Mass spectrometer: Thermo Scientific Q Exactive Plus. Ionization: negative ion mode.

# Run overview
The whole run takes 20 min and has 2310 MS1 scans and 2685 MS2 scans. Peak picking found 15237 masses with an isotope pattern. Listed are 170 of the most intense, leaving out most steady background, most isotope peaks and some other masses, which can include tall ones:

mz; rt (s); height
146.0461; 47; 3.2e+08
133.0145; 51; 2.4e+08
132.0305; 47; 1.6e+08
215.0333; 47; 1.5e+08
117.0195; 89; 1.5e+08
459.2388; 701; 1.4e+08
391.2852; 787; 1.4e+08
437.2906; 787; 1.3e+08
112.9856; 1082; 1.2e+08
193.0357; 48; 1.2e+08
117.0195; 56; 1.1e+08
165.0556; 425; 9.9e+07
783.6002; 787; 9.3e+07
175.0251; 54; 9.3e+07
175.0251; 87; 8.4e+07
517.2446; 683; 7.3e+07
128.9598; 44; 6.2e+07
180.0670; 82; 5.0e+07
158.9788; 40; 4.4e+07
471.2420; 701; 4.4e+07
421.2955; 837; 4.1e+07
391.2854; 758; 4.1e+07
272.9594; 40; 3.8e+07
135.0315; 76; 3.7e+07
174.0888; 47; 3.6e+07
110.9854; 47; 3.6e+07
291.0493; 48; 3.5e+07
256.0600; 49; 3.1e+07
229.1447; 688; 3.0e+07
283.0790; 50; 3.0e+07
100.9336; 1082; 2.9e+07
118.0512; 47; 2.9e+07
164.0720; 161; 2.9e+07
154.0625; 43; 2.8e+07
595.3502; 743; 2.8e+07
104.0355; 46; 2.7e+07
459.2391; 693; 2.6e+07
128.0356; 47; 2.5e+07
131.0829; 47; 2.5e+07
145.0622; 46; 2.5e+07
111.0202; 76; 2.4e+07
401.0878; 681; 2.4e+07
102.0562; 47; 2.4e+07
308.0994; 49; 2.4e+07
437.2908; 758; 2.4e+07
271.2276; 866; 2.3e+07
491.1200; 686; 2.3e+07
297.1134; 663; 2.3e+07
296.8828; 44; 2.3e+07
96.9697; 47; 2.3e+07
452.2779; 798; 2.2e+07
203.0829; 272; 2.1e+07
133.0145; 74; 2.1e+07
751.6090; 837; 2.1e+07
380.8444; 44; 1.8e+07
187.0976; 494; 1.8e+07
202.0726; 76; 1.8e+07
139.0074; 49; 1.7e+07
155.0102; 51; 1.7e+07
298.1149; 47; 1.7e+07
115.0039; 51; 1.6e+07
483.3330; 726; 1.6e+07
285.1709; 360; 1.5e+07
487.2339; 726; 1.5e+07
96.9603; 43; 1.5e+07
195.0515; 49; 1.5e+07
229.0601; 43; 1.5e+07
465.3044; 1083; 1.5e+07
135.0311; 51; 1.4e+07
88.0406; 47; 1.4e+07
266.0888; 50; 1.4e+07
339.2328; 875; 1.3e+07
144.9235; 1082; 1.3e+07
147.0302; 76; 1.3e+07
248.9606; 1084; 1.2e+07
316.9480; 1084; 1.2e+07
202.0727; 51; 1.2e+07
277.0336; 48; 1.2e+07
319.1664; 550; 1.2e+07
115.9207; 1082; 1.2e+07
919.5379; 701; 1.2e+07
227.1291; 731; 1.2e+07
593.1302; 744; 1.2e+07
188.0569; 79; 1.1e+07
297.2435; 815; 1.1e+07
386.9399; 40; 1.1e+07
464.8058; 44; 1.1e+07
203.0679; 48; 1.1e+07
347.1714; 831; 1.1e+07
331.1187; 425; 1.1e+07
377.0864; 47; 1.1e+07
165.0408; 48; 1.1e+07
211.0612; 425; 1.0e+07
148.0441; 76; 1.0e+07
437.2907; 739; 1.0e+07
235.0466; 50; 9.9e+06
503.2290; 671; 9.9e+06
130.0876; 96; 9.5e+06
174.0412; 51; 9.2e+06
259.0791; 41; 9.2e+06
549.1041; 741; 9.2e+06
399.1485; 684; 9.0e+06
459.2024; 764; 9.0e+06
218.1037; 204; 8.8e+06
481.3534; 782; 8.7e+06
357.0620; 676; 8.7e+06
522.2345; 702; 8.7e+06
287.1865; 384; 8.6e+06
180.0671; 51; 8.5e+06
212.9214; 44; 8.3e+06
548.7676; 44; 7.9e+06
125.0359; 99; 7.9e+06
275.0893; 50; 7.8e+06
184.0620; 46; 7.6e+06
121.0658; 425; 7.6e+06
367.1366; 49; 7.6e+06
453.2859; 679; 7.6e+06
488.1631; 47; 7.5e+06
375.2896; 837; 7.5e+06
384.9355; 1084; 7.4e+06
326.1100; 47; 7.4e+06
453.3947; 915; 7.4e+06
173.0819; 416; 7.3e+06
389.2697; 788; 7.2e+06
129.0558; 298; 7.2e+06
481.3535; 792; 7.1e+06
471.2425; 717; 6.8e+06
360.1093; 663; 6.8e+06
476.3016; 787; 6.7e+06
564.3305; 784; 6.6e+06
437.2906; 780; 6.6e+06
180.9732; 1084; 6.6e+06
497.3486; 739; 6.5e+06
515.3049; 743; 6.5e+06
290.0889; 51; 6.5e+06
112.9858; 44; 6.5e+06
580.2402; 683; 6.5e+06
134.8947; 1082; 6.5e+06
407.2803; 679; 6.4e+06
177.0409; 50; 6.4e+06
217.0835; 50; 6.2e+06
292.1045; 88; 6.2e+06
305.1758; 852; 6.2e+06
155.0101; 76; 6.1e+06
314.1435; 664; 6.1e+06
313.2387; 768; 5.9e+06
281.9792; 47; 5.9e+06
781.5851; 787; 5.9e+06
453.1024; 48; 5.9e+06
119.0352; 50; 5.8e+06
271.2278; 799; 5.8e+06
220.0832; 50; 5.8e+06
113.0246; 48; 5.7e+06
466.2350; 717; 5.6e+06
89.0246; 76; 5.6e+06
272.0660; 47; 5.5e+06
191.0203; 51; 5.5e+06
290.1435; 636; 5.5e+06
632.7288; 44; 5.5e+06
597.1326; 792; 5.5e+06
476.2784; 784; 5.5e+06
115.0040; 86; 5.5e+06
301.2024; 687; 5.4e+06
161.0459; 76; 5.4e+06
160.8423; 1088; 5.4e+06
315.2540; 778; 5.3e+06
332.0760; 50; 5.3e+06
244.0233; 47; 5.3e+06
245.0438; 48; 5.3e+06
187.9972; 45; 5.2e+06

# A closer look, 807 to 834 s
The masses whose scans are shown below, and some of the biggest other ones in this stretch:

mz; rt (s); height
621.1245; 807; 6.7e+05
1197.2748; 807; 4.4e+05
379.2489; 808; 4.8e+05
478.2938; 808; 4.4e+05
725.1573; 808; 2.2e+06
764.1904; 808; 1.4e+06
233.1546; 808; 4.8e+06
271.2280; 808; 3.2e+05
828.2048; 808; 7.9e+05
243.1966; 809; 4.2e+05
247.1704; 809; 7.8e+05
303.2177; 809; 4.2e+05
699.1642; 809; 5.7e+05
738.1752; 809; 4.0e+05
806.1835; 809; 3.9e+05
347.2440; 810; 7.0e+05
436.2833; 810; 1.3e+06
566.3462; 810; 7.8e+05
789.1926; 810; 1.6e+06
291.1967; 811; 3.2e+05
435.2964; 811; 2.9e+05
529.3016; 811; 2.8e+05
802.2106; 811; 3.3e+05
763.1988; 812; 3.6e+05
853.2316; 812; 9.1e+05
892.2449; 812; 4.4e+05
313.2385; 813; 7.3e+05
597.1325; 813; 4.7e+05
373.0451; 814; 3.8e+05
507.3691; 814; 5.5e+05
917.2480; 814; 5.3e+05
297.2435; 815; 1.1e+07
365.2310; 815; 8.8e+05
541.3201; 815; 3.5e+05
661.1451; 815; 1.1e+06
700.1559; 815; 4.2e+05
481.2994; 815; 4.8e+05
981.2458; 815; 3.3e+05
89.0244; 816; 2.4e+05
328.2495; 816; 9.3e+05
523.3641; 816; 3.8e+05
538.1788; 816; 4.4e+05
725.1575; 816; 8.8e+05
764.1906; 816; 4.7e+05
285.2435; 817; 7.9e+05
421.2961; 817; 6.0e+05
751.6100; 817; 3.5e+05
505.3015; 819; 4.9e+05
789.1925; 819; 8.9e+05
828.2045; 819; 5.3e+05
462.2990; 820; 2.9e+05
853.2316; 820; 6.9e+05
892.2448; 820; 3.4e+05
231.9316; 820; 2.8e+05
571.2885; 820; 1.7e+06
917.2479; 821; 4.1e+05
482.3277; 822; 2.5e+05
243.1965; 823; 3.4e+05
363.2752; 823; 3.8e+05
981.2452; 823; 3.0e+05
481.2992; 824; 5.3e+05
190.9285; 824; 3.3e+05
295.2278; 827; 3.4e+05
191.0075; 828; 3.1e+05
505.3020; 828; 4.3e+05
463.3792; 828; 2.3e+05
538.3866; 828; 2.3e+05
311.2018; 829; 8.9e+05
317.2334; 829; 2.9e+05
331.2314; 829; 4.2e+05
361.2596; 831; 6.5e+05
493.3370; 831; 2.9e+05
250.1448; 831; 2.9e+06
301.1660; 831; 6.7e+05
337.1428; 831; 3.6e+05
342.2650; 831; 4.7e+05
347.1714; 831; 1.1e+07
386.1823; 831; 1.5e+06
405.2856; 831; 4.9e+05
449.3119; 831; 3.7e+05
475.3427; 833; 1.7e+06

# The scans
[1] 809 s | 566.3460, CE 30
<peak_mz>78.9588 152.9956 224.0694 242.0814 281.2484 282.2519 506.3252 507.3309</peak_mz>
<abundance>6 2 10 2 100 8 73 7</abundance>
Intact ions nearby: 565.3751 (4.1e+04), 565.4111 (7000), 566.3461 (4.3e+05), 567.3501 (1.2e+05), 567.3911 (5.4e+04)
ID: lysophosphatidylcholine; LPC 18:1; C26H52NO7P; [M+HCOO]-.
Annotated peaks: 506.3252 = C25H49NO7P- (C2H4O2 lost); 281.2484 = C18H33O2-; 224.0694 = C7H15NO5P-; 78.9588 = O3P-

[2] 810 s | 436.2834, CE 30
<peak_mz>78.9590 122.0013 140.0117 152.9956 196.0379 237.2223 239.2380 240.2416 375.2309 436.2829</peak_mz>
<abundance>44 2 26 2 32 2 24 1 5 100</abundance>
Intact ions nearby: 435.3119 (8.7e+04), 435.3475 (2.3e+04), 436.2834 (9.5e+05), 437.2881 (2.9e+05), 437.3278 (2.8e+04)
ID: Composition C21H43NO6P-; not identified further. Confidence 1.00. Likely class: Glycerophospholipids.
Annotated peaks: 436.2829 = C21H43NO6P- precursor; 375.2309 = C19H36O5P- (C2H7NO lost); 239.2380 = C16H31O-; 196.0379 = C5H11NO5P-; 152.9956 = C3H6O5P-; 140.0117 = C2H7NO4P-; 122.0013 = C2H5NO3P-; 78.9590 = O3P-

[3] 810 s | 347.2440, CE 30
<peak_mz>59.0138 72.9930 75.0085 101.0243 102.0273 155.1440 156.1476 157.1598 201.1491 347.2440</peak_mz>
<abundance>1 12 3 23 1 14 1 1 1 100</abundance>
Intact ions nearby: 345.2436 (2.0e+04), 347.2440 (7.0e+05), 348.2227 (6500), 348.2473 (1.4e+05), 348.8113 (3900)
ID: Likely 2-[2-[2-(2-decoxyethoxy)ethoxy]ethoxy]acetic acid, CCCCCCCCCCOCCOCCOCCOCC(=O)O or a close isomer (C18H36O6, [M-H]-). Confidence 0.71.
Annotated peaks: 347.2440 = C18H35O6- precursor; 201.1491 = C11H21O3-; 157.1598 = C10H21O-; 155.1440 = C10H19O-; 101.0243 = C4H5O3-; 75.0085 = C2H3O3-; 72.9930 = C2HO3-; 59.0138 = C2H3O2-

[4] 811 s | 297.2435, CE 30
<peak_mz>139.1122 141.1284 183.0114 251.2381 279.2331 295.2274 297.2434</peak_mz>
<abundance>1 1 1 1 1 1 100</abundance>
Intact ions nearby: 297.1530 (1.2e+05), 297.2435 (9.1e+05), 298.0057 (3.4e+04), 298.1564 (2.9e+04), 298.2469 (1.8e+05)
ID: Composition C18H33O3-; not identified further. Confidence 1.00. Likely class: Fatty Acyls.
Annotated peaks: 297.2434 = C18H33O3- precursor; 279.2331 = C18H31O2- (H2O lost); 251.2381 = C17H31O- (CH2O2 lost); 141.1284 = C9H17O-; 139.1122 = C9H15O-

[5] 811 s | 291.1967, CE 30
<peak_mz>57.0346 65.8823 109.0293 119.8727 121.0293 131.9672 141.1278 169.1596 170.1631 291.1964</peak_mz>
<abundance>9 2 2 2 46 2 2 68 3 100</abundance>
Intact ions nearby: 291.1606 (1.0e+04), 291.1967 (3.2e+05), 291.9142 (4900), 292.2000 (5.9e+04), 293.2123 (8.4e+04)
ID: Composition C18H27O3-; not identified further. Confidence 1.00. Likely class: Phenols.
Annotated peaks: 291.1964 = C18H27O3- precursor; 169.1596 = C11H21O-; 121.0293 = C7H5O2-; 57.0346 = C3H5O-

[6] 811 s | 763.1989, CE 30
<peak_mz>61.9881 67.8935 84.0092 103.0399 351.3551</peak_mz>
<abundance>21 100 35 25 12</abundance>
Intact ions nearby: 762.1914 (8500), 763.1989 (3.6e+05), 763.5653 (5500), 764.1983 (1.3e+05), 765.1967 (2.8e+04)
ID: Formula: undetermined. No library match.

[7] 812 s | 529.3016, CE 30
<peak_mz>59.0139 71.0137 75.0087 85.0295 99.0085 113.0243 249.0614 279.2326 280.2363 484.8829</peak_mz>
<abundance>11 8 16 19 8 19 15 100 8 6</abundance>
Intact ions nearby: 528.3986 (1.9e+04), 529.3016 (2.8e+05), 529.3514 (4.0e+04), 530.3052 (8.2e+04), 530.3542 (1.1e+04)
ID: [M-H]- of C27H46O10; a weak lead is CCCCCC=CCC=CCCCCCCCC(=O)OCC(O)COC1OC(C(=O)O)C(O)C(O)C1O or something close to it. Confidence 0.51. Likely class: Fatty Acyls.
Annotated peaks: 279.2326 = C18H31O2-; 249.0614 = C9H13O8-; 113.0243 = C5H5O3-; 99.0085 = C4H3O3-; 85.0295 = C4H5O2-; 75.0087 = C2H3O3-; 71.0137 = C3H3O2-; 59.0139 = C2H3O2-
Chance of each structure for C27H46O10 [M-H]-: CCCCCC=CCC=CCCCCCCCC(=O)OCC(O)COC1OC(C(=O)O)C(O)C(O)C1O, p=0.37; something else, p=0.63

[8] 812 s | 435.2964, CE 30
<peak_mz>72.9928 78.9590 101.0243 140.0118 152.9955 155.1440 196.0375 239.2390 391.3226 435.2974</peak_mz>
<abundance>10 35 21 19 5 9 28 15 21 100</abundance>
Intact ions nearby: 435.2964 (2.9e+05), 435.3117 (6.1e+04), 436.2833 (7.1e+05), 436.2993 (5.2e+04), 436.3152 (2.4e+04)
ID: Formula: undetermined. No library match.

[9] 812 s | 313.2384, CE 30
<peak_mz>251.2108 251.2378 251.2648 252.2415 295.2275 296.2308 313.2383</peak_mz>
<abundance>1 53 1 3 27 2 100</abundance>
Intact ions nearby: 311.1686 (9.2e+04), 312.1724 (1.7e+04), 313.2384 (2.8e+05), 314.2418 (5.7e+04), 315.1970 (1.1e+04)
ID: A weak lead: FA 18:1;O2, C18H34O4, [M-H]-. Confidence 0.52.
Annotated peaks: 313.2383 = C18H33O4- precursor; 295.2275 = C18H31O3- (H2O lost); 251.2378 = C17H31O- (CH2O3 lost)

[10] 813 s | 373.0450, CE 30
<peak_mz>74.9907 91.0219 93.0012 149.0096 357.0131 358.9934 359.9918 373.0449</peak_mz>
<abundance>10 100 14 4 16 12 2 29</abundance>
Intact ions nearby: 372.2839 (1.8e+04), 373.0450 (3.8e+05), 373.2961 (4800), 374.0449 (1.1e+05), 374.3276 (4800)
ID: Ranked ion formulas (unconfirmed): C11H17O12S- 0.27. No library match.

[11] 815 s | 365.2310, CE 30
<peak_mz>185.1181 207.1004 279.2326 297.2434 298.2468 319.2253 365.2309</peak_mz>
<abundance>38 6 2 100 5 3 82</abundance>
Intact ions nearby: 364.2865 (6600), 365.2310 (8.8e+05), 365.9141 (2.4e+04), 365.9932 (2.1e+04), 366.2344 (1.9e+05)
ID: Best ion formula, uncertain: C19H34NaO5-. Confidence 0.89. Likely class: Fatty Acyls. Another ion of the same compound would help confirm this.
Annotated peaks: 365.2309 = C19H34NaO5- precursor; 297.2434 = C18H33O3- (CHNaO2 lost); 207.1004 = C10H16NaO3-; 185.1181 = C10H17O3-

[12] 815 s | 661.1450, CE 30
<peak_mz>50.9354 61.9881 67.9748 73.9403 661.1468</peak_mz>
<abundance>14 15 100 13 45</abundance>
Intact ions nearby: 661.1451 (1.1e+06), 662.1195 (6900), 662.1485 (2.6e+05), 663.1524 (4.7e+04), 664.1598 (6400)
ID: Likely inorganic or metal-containing ion. Confidence 0.65.

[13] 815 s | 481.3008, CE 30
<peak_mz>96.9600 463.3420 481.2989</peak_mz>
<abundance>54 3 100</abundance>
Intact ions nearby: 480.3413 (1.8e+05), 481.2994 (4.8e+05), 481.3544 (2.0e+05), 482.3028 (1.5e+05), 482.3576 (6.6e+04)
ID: [M-H]- of C27H46O5S; a weak lead is larsucosterol, CC(CCCC(C)(C)O)C1CCC2C3CC=C4CC(OS(=O)(=O)O)CCC4(C)C3CCC12C or something close to it. Confidence 0.50.
Annotated peaks: 481.2989 = C27H45O5S- precursor; 96.9600 = HO4S-
Chance of each structure for C27H46O5S [M-H]-: larsucosterol, CC(CCCC(C)(C)O)C1CCC2C3CC=C4CC(OS(=O)(=O)O)CCC4(C)C3CCC12C, p=0.16; hydroxycholesterol 24-sulfate, CC(C)C(CCC(C)C1CCC2C3CC=C4CC(O)CCC4(C)C3CCC12C)OS(=O)(=O)O, p=0.07; hydroxycholesterol 3-sulfate, CC(C)C(O)CCC(C)C1CCC2C3CC=C4CC(OS(=O)(=O)O)CCC4(C)C3CCC12C, p=0.06; CC(CCCC(C)C1CCC2C3CC=C4CCCCC4(C)C3CCC12C)C(O)OS(=O)(=O)O, p=0.03; something else, p=0.68

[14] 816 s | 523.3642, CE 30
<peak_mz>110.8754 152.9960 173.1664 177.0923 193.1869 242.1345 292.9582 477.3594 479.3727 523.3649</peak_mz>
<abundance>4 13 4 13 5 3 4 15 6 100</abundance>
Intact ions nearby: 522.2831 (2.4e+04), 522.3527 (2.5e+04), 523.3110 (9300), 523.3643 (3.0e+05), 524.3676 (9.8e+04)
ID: Composition C30H51O7-; not identified further. Confidence 0.97.
Annotated peaks: 523.3649 = C30H51O7- precursor; 479.3727 = C29H51O5- (CO2 lost); 477.3594 = C29H49O5- (CH2O2 lost); 177.0923 = C11H13O2-

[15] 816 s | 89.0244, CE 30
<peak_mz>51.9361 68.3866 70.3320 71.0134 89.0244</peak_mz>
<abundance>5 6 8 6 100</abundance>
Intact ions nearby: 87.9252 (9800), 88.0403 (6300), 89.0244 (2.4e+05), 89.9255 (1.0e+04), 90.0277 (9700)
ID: Composition C3H5O3-; not identified further. A better scan would help confirm this.

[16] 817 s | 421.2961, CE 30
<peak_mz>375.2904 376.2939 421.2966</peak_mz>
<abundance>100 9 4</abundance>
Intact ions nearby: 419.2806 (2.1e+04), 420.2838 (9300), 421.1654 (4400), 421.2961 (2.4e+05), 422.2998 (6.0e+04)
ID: Composition C25H41O5-; not identified further. Confidence 1.00.
Annotated peaks: 421.2966 = C25H41O5- precursor; 375.2904 = C24H39O3- (CH2O2 lost)

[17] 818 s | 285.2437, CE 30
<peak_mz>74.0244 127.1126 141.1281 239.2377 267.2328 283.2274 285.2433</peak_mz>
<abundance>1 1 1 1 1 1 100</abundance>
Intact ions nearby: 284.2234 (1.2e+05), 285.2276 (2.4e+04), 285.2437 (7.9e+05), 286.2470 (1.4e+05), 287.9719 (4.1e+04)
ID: Composition C17H33O3-; not identified further. Confidence 1.00. Likely class: Fatty Acyls.
Annotated peaks: 285.2433 = C17H33O3- precursor; 267.2328 = C17H31O2- (H2O lost); 239.2377 = C16H31O- (CH2O2 lost); 141.1281 = C9H17O-; 127.1126 = C8H15O-

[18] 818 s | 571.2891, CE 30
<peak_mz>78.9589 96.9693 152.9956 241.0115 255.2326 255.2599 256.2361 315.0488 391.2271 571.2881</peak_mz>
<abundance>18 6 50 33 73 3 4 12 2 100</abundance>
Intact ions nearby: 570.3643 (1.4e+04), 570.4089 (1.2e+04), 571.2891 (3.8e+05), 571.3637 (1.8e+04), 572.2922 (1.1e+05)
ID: Lipid: LPI 16:0 (C25H49O12P, [M-H]-). Branching and the place of the chain on the backbone are not determined.
Annotated peaks: 571.2881 = C25H48O12P- precursor; 315.0488 = C9H16O10P-; 255.2326 = C16H31O2-; 241.0115 = C6H10O8P-; 152.9956 = C3H6O5P-; 96.9693 = H2O4P-; 78.9589 = O3P-

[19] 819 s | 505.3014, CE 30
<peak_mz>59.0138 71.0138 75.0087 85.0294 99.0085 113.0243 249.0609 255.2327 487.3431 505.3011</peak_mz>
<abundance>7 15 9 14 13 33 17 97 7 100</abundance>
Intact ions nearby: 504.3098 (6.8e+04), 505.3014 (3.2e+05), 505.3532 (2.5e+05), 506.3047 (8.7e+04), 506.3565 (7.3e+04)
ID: Ion C25H45O10-, likely [M-H]- of C25H46O10; structure open. Confidence 0.97. Likely class: Fatty Acyls.
Annotated peaks: 505.3011 = C25H45O10- precursor; 255.2327 = C16H31O2-; 249.0609 = C9H13O8-; 113.0243 = C5H5O3-; 99.0085 = C4H3O3-; 85.0294 = C4H5O2-; 75.0087 = C2H3O3-; 71.0138 = C3H3O2-; 59.0138 = C2H3O2-
Chance of each structure for C25H46O10 [M-H]-: CCCCCCCCCCCCCCCC(=O)OCC(O)COC1OC(C(=O)O)C(O)C(O)C1O (in silico), p=0.09; CCCCCCCCCCCCCCCC(=O)OCC(CO)OC1OC(C(=O)O)C(O)C(O)C1O (in silico), p=0.05; something else, p=0.86

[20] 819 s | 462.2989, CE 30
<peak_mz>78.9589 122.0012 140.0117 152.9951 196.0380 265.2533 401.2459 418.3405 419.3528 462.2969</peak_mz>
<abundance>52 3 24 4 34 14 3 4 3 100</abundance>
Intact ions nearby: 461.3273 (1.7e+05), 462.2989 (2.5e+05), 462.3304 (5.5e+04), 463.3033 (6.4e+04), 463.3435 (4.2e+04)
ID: Composition C23H45NO6P-; not identified further. Confidence 1.00. Likely class: Glycerophospholipids.
Annotated peaks: 462.2969 = C23H45NO6P- precursor; 401.2459 = C21H38O5P- (C2H7NO lost); 265.2533 = C18H33O-; 196.0380 = C5H11NO5P-; 152.9951 = C3H6O5P-; 140.0117 = C2H7NO4P-; 122.0012 = C2H5NO3P-; 78.9589 = O3P-

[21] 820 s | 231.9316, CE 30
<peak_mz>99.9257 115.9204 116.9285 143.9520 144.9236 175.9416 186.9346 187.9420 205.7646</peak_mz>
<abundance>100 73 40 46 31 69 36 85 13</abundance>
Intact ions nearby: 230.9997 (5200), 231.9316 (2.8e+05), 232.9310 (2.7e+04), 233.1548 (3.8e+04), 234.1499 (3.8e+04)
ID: Likely inorganic or metal-containing ion. Confidence 0.80.

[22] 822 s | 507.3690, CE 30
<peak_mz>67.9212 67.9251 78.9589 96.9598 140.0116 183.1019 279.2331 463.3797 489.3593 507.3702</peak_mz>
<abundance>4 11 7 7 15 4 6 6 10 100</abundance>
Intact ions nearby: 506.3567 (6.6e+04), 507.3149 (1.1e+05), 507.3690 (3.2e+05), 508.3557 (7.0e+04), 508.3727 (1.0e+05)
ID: Best ion formula, uncertain: C30H51O6-. Confidence 0.88.
Annotated peaks: 507.3702 = C30H51O6- precursor; 489.3593 = C30H49O5- (H2O lost); 463.3797 = C29H51O4- (CO2 lost); 279.2331 = C18H31O2-; 183.1019 = C10H15O3-; 140.0116 = C6H4O4-•

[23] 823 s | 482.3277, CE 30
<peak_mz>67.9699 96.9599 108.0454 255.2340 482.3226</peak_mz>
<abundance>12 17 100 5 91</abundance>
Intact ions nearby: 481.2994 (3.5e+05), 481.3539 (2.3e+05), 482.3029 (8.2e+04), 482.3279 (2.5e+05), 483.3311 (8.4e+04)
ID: Ranked ion formulas (unconfirmed): C30H44NO4- 0.67. Top candidate: [M-H]- of C30H45NO4. If C30H44NO4-: fragment formulas: 255.2340 C16H31O2-, 108.0454 C6H6NO-. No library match.

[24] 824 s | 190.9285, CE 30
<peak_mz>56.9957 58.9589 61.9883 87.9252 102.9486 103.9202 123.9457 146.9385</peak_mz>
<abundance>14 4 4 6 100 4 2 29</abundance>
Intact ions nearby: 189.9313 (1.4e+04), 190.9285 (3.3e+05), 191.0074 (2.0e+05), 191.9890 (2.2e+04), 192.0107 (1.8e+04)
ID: Likely inorganic or metal-containing ion. Confidence 0.80.

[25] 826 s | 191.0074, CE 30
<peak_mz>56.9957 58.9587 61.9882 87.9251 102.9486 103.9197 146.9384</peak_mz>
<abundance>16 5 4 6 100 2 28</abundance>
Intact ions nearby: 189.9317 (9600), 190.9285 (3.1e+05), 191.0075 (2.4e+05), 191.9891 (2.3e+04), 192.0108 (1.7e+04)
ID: Best ion formula, uncertain: C6H4N2NaO4-. Another ion of the same compound would help confirm this. Some main peaks are unassigned, so the spectrum may be mixed. The spectrum may be mixed.

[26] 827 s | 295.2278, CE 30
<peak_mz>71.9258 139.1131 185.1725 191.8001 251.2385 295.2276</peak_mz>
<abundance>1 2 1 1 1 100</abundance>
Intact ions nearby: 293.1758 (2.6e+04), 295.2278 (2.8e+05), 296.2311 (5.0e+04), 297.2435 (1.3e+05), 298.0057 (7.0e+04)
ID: Composition C18H31O3-; not identified further. Confidence 0.98.
Annotated peaks: 295.2276 = C18H31O3- precursor; 251.2385 = C17H31O- (CO2 lost); 139.1131 = C9H15O-

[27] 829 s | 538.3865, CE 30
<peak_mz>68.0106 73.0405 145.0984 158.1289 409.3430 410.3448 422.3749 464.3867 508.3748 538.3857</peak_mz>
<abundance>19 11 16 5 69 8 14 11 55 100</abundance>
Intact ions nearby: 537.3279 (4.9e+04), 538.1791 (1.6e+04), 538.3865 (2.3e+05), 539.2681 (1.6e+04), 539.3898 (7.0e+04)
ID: Losses from the precursor: CH2O to 508.3748, C2H2O3 to 464.3867, C5H7NO3 to 409.3430. Ranked ion formulas (unconfirmed): C29H52N3O6- 0.50. Top candidate: [M-H]- of C29H53N3O6. If C29H52N3O6-: fragments: 508.3748 C28H50N3O5-, 464.3867 C27H50N3O3-, 422.3749 C25H48N3O2-, 409.3430 C24H45N2O3-, 158.1289 C7H16N3O-, 145.0984 C6H13N2O2-, 73.0405 C2H5N2O-. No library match.

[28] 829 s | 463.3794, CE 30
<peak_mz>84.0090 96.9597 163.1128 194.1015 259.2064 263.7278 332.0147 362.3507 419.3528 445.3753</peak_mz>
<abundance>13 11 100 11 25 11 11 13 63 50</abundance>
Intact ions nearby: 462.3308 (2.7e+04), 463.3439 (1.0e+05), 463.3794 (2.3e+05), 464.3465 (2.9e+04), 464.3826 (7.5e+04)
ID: Formula: undetermined. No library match.

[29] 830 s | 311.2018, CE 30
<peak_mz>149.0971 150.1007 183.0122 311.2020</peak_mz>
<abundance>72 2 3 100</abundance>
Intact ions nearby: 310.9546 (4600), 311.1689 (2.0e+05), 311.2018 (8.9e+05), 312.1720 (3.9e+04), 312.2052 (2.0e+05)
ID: Ion C21H27O2-, likely [M-H]- of C21H28O2; structure open. Confidence 1.00.
Annotated peaks: 311.2020 = C21H27O2- precursor; 149.0971 = C10H13O-
Chance of each structure for C21H28O2 [M-H]-: 4-tert-butyl-2-[(5-tert-butyl-2-hydroxyphenyl)methyl]phenol, CC(C)(C)c1ccc(O)c(Cc2cc(C(C)(C)C)ccc2O)c1, p=0.13; Cc1ccc(C(C)C)c(O)c1Cc1c(C)ccc(C(C)C)c1O, p=0.09; 2-tert-butyl-6-[(3-tert-butyl-2-hydroxyphenyl)methyl]phenol, CC(C)(C)c1cccc(Cc2cccc(C(C)(C)C)c2O)c1O, p=0.05; 4-butan-2-yl-2-[(5-butan-2-yl-2-hydroxyphenyl)methyl]phenol, CCC(C)c1ccc(O)c(Cc2cc(C(C)CC)ccc2O)c1, p=0.04; Cc1cc(Cc2cc(C)c(C(C)C)cc2O)c(O)cc1C(C)C, p=0.03; something else, p=0.66

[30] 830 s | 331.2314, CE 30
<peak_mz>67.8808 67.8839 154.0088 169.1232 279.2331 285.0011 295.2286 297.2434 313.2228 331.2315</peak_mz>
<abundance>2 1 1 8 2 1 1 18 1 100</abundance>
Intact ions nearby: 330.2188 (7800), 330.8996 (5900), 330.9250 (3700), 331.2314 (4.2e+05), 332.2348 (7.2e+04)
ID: Ion C18H35O3S-, likely [M-H]- of C18H36O3S; structure open. Confidence 0.96. Likely class: Fatty Acyls.
Annotated peaks: 331.2315 = C18H35O3S- precursor; 297.2434 = C18H33O3- (H2S lost); 295.2286 = C18H31O3-; 279.2331 = C18H31O2-; 169.1232 = C10H17O2-

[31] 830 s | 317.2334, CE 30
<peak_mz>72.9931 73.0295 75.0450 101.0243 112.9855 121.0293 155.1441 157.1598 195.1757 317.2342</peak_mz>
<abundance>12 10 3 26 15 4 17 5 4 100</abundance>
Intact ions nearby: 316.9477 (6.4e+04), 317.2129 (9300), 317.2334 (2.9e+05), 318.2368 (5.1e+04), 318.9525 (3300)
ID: Ion C17H33O5-, likely [M-H]- of C17H34O5; structure open. Confidence 0.98. Likely class: Carboxylic acids and derivatives.
Annotated peaks: 317.2342 = C17H33O5- precursor; 195.1757 = C13H23O-; 157.1598 = C10H21O-; 155.1441 = C10H19O-; 121.0293 = C7H5O2-; 101.0243 = C4H5O3-; 75.0450 = C3H7O2-; 73.0295 = C3H5O2-; 72.9931 = C2HO3-
Chance of each structure for C17H34O5 [M-H]-: CCCCCCCCCCOCCCOCCOCC(=O)O (in silico), p=0.16; something else, p=0.84

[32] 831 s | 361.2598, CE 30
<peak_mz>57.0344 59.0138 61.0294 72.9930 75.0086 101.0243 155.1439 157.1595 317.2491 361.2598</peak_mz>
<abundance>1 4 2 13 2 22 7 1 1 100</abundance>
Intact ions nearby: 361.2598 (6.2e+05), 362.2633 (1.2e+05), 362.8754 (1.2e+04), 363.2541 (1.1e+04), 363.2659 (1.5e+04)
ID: Ion C19H37O6-, likely [M-H]- of C19H38O6; structure open. Confidence 1.00. Likely class: Carboxylic acids and derivatives.
Annotated peaks: 361.2598 = C19H37O6- precursor; 157.1595 = C10H21O-; 155.1439 = C10H19O-; 101.0243 = C4H5O3-; 75.0086 = C2H3O3-; 72.9930 = C2HO3-; 61.0294 = C2H5O2-; 59.0138 = C2H3O2-; 57.0344 = C3H5O-
Chance of each structure for C19H38O6 [M-H]-: 2-[2-[2-(2-undecoxyethoxy)ethoxy]ethoxy]acetic acid, CCCCCCCCCCCOCCOCCOCCOCC(=O)O, p=0.15; CCCCCCCCCCOCCCOCCOCCOCC(=O)O (in silico), p=0.14; something else, p=0.71

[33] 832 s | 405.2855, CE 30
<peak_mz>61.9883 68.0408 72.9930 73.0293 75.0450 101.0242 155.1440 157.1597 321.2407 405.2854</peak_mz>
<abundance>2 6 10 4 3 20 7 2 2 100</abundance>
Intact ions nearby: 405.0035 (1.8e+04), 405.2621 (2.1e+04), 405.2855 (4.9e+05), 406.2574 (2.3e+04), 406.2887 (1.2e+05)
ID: Ion C21H41O7-, likely [M-H]- of C21H42O7; structure open. Confidence 0.95. Likely class: Carboxylic acids and derivatives.
Annotated peaks: 405.2854 = C21H41O7- precursor; 157.1597 = C10H21O-; 155.1440 = C10H19O-; 101.0242 = C4H5O3-; 75.0450 = C3H7O2-; 73.0293 = C3H5O2-; 72.9930 = C2HO3-
Chance of each structure for C21H42O7 [M-H]-: CCCCCCCCCCCOCCOCCOCCOCCOCC(=O)O, p=0.25; CCCCCCCCCCOCCCOCCOCCOCCOCC(=O)O (in silico), p=0.13; something else, p=0.62

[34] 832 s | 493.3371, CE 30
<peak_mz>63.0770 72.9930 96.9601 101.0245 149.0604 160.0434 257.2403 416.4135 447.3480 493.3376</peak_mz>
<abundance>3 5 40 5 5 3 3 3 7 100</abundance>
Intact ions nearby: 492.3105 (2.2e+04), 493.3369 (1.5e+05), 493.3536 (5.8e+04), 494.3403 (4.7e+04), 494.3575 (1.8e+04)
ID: [M-H]- of C29H50O4S; a weak lead is beta-Sitosteryl sulfate, CCC(CCC(C)C1CCC2C3CC=C4CC(OS(=O)(=O)O)CCC4(C)C3CCC12C)C(C)C or something close to it. Confidence 0.64. Likely class: Steroids and steroid derivatives.
Annotated peaks: 493.3376 = C29H49O4S- precursor; 447.3480 = C28H47O4- (CH2S lost); 149.0604 = C9H9O2-; 101.0245 = C4H5O3-; 96.9601 = HO4S-; 72.9930 = C2HO3-
Chance of each structure for C29H50O4S [M-H]-: beta-Sitosteryl sulfate, CCC(CCC(C)C1CCC2C3CC=C4CC(OS(=O)(=O)O)CCC4(C)C3CCC12C)C(C)C, p=0.49; CCC(CCC(C)C1CCC2C3C=CC4CC(OS(=O)(=O)O)CCC4(C)C3CCC12C)C(C)C, p=0.03; something else, p=0.48

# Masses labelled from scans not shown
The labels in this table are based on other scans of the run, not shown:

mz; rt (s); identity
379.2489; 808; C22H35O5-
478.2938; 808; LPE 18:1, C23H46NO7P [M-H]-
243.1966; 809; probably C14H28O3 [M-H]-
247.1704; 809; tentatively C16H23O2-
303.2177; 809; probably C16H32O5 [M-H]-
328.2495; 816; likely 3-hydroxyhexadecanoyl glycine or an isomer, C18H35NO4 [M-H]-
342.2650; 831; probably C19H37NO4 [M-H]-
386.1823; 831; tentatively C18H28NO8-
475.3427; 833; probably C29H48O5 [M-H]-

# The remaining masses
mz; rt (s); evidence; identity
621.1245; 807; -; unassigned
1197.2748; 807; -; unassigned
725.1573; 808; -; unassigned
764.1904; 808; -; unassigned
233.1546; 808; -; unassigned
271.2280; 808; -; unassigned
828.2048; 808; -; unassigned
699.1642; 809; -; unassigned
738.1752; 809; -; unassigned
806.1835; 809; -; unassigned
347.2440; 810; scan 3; likely 2-[2-[2-(2-decoxyethoxy)ethoxy]ethoxy]acetic acid or an isomer, C18H36O6 [M-H]-, usually a lab contaminant
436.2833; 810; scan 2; C21H43NO6P-
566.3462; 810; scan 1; LPC 18:1, C26H52NO7P [M+HCOO]-
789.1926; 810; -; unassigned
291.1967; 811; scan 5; C18H27O3-
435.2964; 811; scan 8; unassigned
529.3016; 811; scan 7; tentatively CCCCCC=CCC=CCCCCCCCC(=O)OCC(O)COC1OC(C(=O)O)C(O)C(O)C1O or an isomer, C27H46O10 [M-H]-
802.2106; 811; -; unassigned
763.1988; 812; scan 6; unassigned
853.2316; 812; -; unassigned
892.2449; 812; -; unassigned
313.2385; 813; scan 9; tentatively FA 18:1;O2, C18H34O4 [M-H]-
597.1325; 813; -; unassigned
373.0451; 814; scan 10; unassigned
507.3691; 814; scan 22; tentatively C30H51O6-
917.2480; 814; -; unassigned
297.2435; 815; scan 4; C18H33O3-
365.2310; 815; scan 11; tentatively C19H34NaO5-
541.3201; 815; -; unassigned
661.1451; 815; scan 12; probably an inorganic or metal-containing ion
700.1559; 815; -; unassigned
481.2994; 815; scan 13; tentatively larsucosterol or an isomer, C27H46O5S [M-H]-
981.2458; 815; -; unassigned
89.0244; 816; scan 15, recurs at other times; probably C3H5O3- (perhaps background, or a peak's tail)
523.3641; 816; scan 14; C30H51O7-
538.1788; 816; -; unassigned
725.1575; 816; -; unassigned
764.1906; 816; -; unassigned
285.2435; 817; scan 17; C17H33O3-
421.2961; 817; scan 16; C25H41O5-
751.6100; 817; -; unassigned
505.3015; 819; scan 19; probably C25H46O10 [M-H]-
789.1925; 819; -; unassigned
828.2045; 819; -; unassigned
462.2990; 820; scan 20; C23H45NO6P-
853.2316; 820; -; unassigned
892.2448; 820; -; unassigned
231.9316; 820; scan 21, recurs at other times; probably an inorganic or metal-containing ion (perhaps background, or a peak's tail)
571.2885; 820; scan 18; LPI 16:0, C25H49O12P [M-H]-
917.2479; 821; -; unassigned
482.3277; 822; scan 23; unassigned
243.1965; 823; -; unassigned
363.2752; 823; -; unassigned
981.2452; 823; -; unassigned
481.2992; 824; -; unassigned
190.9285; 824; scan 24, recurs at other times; probably an inorganic or metal-containing ion (perhaps background, or a peak's tail)
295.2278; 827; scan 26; C18H31O3-
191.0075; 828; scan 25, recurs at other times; tentatively C6H4N2NaO4- (the spectrum may be mixed) (perhaps background, or a peak's tail)
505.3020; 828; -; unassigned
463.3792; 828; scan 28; unassigned
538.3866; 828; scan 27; unassigned
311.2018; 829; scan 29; probably C21H28O2 [M-H]-
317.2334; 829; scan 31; probably C17H34O5 [M-H]-
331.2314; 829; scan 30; probably C18H36O3S [M-H]-
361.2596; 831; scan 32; probably C19H38O6 [M-H]-
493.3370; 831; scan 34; tentatively beta-Sitosteryl sulfate or an isomer, C29H50O4S [M-H]-
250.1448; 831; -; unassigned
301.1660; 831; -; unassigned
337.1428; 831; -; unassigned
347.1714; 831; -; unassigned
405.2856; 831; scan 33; probably C21H42O7 [M-H]-
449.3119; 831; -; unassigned